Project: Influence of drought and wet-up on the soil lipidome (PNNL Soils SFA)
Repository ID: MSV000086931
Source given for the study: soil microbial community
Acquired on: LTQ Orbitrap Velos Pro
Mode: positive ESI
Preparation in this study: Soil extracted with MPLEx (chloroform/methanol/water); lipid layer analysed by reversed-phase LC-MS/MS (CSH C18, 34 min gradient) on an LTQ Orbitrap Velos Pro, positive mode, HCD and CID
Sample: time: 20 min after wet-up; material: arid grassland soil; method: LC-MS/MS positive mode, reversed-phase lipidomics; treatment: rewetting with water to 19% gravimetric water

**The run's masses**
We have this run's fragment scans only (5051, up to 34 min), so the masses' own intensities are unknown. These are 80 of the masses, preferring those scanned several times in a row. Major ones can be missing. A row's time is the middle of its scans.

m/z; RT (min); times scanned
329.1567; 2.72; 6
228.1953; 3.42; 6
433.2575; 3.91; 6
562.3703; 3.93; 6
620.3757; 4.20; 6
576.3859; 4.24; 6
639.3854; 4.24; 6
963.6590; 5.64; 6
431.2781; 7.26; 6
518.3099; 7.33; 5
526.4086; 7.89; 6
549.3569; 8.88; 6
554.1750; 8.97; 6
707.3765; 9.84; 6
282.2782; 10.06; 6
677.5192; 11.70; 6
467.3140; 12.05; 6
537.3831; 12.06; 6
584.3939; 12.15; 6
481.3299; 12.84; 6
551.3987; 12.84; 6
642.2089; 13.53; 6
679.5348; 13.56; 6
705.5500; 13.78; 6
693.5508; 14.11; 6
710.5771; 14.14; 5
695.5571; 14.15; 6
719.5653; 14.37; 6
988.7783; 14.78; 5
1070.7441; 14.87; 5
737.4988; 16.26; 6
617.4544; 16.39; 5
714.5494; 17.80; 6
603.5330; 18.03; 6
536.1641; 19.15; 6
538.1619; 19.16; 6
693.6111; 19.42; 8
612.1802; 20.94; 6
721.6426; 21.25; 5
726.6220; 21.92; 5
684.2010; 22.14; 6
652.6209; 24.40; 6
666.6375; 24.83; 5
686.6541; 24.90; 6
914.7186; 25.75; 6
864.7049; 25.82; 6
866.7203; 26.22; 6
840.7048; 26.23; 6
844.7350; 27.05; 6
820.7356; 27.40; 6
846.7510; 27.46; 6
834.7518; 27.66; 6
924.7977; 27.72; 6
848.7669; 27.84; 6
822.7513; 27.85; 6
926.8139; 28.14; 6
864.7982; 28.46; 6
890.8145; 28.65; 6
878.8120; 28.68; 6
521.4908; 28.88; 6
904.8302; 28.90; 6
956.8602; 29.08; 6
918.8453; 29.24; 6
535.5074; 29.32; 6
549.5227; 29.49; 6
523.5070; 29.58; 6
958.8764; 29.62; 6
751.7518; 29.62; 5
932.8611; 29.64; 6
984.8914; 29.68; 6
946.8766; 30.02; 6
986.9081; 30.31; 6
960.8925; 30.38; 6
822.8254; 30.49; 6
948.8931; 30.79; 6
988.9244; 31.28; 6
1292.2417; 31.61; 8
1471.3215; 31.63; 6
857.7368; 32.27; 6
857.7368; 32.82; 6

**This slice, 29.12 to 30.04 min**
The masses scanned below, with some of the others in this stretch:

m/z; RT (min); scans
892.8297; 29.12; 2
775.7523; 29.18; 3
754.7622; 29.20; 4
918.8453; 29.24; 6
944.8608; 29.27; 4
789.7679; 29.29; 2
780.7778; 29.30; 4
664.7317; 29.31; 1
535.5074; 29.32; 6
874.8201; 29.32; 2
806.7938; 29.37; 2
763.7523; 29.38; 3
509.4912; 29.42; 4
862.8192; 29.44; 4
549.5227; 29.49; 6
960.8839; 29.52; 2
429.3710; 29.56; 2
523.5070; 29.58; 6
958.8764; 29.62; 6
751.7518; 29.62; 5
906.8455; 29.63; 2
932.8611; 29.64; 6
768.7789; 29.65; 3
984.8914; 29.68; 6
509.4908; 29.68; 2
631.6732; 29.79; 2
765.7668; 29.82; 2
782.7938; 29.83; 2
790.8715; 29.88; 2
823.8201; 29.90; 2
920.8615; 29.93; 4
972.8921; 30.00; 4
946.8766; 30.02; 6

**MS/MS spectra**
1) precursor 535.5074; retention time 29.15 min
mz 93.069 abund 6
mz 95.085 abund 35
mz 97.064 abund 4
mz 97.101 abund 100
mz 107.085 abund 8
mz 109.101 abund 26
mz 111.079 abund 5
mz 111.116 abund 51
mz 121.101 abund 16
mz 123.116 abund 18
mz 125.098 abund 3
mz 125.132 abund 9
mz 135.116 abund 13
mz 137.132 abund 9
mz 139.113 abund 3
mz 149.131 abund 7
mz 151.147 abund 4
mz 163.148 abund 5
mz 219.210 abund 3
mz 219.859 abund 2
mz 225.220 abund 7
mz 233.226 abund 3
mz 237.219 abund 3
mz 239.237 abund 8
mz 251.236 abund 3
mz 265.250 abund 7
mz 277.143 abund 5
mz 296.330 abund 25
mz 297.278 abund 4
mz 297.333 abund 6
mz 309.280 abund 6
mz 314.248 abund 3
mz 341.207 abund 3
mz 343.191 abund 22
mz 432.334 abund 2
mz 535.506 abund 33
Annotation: Ranked ion formulas (unconfirmed): C35H67O3+ 0.64. Assuming C35H67O3+: peaks explained: 297.278 C19H37O2+, 239.237 C16H31O+, 225.220 C15H29O+, 163.148 C12H19+, 149.131 C11H17+, 137.132 C10H17+, 135.116 C10H15+, 125.132 C9H17+, 123.116 C9H15+, 121.101 C9H13+, 111.116 C8H15+, 111.079 C7H11O+, 109.101 C8H13+, 107.085 C8H11+, 97.101 C7H13+, 97.064 C6H9O+, 95.085 C7H11+, 93.069 C7H9+. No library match.

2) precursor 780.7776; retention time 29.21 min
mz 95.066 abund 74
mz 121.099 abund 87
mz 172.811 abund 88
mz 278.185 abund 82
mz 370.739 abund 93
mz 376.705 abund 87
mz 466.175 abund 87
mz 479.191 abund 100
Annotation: Best ion formula, uncertain: C50H102NO4+. This scan alone may not settle the call.

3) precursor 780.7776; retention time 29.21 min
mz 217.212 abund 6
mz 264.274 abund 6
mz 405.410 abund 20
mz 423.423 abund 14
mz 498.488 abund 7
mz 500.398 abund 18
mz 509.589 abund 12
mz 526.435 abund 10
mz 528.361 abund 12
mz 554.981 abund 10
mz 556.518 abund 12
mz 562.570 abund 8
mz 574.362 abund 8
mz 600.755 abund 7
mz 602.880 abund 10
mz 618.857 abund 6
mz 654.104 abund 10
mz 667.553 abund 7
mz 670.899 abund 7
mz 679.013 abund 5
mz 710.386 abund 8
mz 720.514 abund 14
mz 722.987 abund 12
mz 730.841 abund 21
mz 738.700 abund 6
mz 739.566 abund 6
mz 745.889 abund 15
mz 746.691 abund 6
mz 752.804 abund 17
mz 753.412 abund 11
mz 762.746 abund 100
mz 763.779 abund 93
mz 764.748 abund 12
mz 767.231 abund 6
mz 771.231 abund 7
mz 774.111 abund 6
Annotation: Best ion formula, uncertain: C50H102NO4+.

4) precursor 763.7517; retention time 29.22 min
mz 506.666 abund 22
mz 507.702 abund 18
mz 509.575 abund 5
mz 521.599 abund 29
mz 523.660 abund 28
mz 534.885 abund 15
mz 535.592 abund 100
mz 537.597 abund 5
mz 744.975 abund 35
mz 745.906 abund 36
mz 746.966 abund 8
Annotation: Best ion formula, uncertain: C50H99O4+. This scan alone may not settle the call.

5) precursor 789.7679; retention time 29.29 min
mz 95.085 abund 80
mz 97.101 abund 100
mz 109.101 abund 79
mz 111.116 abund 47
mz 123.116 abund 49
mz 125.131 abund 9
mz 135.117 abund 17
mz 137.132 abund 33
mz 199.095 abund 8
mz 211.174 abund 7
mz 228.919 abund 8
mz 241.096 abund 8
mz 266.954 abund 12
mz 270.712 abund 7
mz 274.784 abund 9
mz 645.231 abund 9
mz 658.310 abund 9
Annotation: Best ion formula, uncertain: C52H101O4+. This ion alone may not settle the call. Confidence 0.58.
Fragment ions:
  m/z 95.085 C7H11+
  m/z 97.101 C7H13+
  m/z 109.101 C8H13+
  m/z 111.116 C8H15+
  m/z 123.116 C9H15+
  m/z 125.131 C9H17+
  m/z 135.117 C10H15+
  m/z 137.132 C10H17+

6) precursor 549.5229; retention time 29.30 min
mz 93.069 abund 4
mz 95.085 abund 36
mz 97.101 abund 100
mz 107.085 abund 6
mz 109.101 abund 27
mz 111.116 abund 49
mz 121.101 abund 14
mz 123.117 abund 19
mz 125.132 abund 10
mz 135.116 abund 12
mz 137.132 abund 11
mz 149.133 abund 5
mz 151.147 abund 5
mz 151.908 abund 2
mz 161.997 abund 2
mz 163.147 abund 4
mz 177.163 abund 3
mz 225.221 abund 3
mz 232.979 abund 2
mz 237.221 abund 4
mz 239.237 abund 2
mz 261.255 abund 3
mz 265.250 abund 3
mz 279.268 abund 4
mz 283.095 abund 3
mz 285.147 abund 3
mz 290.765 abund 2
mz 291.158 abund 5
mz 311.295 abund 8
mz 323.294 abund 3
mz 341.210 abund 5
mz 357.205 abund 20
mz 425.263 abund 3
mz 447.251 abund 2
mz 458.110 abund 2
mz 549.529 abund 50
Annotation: Best ion formula, uncertain: C36H69O3+. Confidence 0.54.
Fragment ions:
  m/z 95.085 C7H11+
  m/z 97.101 C7H13+
  m/z 107.085 C8H11+
  m/z 109.101 C8H13+
  m/z 111.116 C8H15+
  m/z 121.101 C9H13+
  m/z 123.117 C9H15+
  m/z 125.132 C9H17+
  m/z 135.116 C10H15+
  m/z 137.132 C10H17+
  m/z 149.133 C11H17+
  m/z 151.147 C11H19+
  m/z 163.147 C12H19+
  m/z 279.268 C19H35O+

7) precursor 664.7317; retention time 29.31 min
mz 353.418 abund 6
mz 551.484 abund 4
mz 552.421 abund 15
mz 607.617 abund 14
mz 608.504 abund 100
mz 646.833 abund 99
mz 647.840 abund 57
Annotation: Reads as inorganic or metal-containing ion. Confidence 0.80.

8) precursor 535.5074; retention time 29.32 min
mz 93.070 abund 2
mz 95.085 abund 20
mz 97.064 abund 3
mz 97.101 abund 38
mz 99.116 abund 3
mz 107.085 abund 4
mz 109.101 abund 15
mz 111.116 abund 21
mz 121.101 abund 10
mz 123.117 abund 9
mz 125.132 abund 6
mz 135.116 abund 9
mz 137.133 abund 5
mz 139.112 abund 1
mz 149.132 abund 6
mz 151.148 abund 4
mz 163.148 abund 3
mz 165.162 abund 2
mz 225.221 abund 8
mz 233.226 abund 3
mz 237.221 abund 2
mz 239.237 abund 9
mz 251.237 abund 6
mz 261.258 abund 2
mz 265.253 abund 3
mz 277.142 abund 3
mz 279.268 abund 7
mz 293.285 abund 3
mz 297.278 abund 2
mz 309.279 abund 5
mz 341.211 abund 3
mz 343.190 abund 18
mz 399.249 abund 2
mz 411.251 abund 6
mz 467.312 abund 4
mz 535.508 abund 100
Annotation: Ranked ion formulas (unconfirmed): C35H67O3+ 0.55. Assuming C35H67O3+: assigned product ions: 297.278 C19H37O2+, 279.268 C19H35O+, 261.258 C19H33+, 237.221 C16H29O+, 233.226 C17H29+, 225.221 C15H29O+, 163.148 C12H19+, 151.148 C11H19+, 149.132 C11H17+, 137.133 C10H17+, 135.116 C10H15+, 125.132 C9H17+, 123.117 C9H15+, 121.101 C9H13+, 111.116 C8H15+, 109.101 C8H13+, 107.085 C8H11+, 99.116 C7H15+, 97.101 C7H13+, 97.064 C6H9O+, 95.085 C7H11+, 93.070 C7H9+. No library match.

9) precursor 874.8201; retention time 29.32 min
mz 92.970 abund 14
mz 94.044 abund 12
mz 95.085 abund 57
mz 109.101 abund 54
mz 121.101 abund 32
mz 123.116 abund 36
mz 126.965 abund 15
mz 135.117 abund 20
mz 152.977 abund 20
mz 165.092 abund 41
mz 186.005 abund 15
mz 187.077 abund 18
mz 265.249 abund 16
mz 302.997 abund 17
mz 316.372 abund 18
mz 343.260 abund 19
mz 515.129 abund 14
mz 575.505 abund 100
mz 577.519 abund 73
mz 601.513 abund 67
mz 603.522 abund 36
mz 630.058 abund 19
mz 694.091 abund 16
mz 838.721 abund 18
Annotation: Best ion formula, uncertain: C56H108NO5+.

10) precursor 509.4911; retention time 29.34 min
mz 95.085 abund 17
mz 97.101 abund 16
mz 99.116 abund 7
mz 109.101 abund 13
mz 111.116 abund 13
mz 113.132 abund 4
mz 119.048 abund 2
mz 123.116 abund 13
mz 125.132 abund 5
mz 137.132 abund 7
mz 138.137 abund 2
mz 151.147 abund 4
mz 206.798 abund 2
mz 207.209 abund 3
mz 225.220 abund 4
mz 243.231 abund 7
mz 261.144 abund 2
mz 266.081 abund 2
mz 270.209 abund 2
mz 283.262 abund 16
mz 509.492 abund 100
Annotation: Best ion formula, uncertain: C33H65O3+. Confidence 0.66.
Fragment ions:
  m/z 95.085 C7H11+
  m/z 97.101 C7H13+
  m/z 99.116 C7H15+
  m/z 109.101 C8H13+
  m/z 111.116 C8H15+
  m/z 113.132 C8H17+
  m/z 123.116 C9H15+
  m/z 125.132 C9H17+
  m/z 137.132 C10H17+
  m/z 151.147 C11H19+
  m/z 207.209 C15H27+
  m/z 225.220 C15H29O+
  m/z 243.231 C15H31O2+
  m/z 283.262 C18H35O2+
  m/z 509.492 precursor

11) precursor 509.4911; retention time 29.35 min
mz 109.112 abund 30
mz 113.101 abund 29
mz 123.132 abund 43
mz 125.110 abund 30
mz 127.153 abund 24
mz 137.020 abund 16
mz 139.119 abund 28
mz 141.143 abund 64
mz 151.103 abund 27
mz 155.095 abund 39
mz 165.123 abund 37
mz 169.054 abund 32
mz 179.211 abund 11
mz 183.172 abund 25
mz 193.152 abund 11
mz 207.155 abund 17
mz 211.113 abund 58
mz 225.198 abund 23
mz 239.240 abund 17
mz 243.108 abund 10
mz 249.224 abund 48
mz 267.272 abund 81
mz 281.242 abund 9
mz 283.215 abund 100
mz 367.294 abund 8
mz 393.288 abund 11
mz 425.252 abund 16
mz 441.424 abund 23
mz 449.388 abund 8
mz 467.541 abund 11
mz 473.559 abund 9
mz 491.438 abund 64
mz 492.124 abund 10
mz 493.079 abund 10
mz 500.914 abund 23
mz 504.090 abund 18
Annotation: Best ion formula, uncertain: C33H65O3+. This scan alone may not settle the call. Much of the strong signal is not assigned to this ion.

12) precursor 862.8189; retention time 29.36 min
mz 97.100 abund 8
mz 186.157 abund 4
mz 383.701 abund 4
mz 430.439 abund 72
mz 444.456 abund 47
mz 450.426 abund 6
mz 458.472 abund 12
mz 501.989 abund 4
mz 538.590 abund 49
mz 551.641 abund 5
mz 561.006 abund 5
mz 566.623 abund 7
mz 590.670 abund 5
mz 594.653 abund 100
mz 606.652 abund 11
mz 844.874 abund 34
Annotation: Best ion formula, uncertain: C55H108NO5+. Confidence 0.80.
Fragment ions:
  m/z 97.100 C7H13+
  m/z 430.439 C30H56N+
  m/z 444.456 C31H58N+
  m/z 458.472 C32H60N+
  m/z 538.590 C36H76NO+
  m/z 566.623 C38H80NO+
  m/z 594.653 C40H84NO+
  m/z 606.652 C41H84NO+

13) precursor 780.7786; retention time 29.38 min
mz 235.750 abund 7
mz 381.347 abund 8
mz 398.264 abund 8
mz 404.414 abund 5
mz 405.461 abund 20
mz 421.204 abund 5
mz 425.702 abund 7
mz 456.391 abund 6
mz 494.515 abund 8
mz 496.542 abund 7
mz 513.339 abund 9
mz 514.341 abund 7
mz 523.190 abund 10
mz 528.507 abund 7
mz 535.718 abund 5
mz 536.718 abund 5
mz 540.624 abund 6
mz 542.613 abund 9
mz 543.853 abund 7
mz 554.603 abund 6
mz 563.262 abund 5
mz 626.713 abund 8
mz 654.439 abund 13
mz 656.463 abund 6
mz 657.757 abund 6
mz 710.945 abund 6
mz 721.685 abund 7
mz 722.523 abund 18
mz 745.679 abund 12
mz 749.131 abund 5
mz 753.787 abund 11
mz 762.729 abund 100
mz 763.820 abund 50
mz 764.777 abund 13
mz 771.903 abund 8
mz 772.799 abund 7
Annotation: Best ion formula, uncertain: C50H102NO4+. This scan alone may not settle the call.

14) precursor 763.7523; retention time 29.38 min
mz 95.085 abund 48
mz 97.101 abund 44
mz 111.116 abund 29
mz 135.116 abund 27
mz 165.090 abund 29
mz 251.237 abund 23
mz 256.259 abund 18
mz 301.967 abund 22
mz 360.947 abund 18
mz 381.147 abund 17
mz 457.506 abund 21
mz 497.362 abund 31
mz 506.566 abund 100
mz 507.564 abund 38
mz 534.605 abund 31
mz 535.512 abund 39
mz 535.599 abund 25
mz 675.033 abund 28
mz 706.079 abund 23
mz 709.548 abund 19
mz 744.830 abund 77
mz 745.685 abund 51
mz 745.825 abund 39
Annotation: Best ion formula, uncertain: C50H99O4+. This scan alone may not settle the call.

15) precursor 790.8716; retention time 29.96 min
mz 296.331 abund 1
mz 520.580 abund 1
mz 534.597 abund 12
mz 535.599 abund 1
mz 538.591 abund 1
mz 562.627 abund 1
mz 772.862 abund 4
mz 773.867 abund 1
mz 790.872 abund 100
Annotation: Tentatively N,N-dioctadecyloctadecan-1-amine oxide, CCCCCCCCCCCCCCCCCC[N+]([O-])(CCCCCCCCCCCCCCCCCC)CCCCCCCCCCCCCCCCCC or a related isomer (C54H111NO, [M+H]+). Confidence 0.60.
Fragment ions:
  m/z 296.331 C20H42N+
  m/z 520.580 C36H74N+
  m/z 534.597 C37H76N+
  m/z 538.591 C36H76NO+
  m/z 562.627 C39H80N+
  m/z 772.862 C54H110N+ (loss of H2O)
  m/z 790.872 precursor

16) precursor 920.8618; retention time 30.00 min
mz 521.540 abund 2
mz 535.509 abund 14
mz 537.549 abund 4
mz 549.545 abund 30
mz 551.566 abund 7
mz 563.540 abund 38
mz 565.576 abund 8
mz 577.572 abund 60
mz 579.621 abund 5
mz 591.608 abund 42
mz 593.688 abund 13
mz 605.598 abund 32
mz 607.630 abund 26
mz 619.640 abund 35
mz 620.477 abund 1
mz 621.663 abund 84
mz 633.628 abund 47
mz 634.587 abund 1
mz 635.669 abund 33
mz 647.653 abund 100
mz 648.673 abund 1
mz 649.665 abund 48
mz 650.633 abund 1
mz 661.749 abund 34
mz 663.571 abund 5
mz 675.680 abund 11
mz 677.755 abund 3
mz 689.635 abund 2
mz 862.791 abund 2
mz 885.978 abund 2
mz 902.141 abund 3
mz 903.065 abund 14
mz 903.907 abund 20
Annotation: Best ion formula, uncertain: C58H114NO6+.

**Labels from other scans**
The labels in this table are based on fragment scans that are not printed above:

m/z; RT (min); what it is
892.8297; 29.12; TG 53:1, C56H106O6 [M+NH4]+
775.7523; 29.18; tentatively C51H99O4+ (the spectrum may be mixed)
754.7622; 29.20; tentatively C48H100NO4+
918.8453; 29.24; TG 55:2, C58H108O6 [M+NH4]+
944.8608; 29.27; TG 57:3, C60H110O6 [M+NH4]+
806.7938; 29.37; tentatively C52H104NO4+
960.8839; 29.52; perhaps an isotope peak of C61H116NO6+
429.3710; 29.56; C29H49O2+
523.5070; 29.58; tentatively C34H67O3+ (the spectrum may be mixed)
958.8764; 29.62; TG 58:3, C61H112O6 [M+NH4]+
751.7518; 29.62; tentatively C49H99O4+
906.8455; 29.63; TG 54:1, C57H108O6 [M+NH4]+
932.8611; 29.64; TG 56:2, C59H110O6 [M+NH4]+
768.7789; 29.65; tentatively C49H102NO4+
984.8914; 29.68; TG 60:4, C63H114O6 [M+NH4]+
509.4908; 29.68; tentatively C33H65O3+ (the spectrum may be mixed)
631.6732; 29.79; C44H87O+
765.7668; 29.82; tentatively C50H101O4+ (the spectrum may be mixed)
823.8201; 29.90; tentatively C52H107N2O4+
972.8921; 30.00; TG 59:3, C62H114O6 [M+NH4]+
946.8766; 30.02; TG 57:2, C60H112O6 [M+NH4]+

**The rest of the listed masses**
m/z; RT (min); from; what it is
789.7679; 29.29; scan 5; tentatively C52H101O4+
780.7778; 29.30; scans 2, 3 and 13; tentatively C50H102NO4+
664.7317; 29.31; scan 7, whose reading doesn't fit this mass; unassigned
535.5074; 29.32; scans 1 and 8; unassigned
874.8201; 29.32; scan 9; tentatively C56H108NO5+
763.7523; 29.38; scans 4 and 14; tentatively C50H99O4+
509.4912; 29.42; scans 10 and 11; tentatively C33H65O3+
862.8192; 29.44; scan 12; tentatively C55H108NO5+
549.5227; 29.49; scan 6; tentatively C36H69O3+
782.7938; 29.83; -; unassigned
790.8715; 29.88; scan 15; tentatively N,N-dioctadecyloctadecan-1-amine oxide or an isomer, C54H111NO [M+H]+, usually a lab contaminant
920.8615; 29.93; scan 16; tentatively C58H114NO6+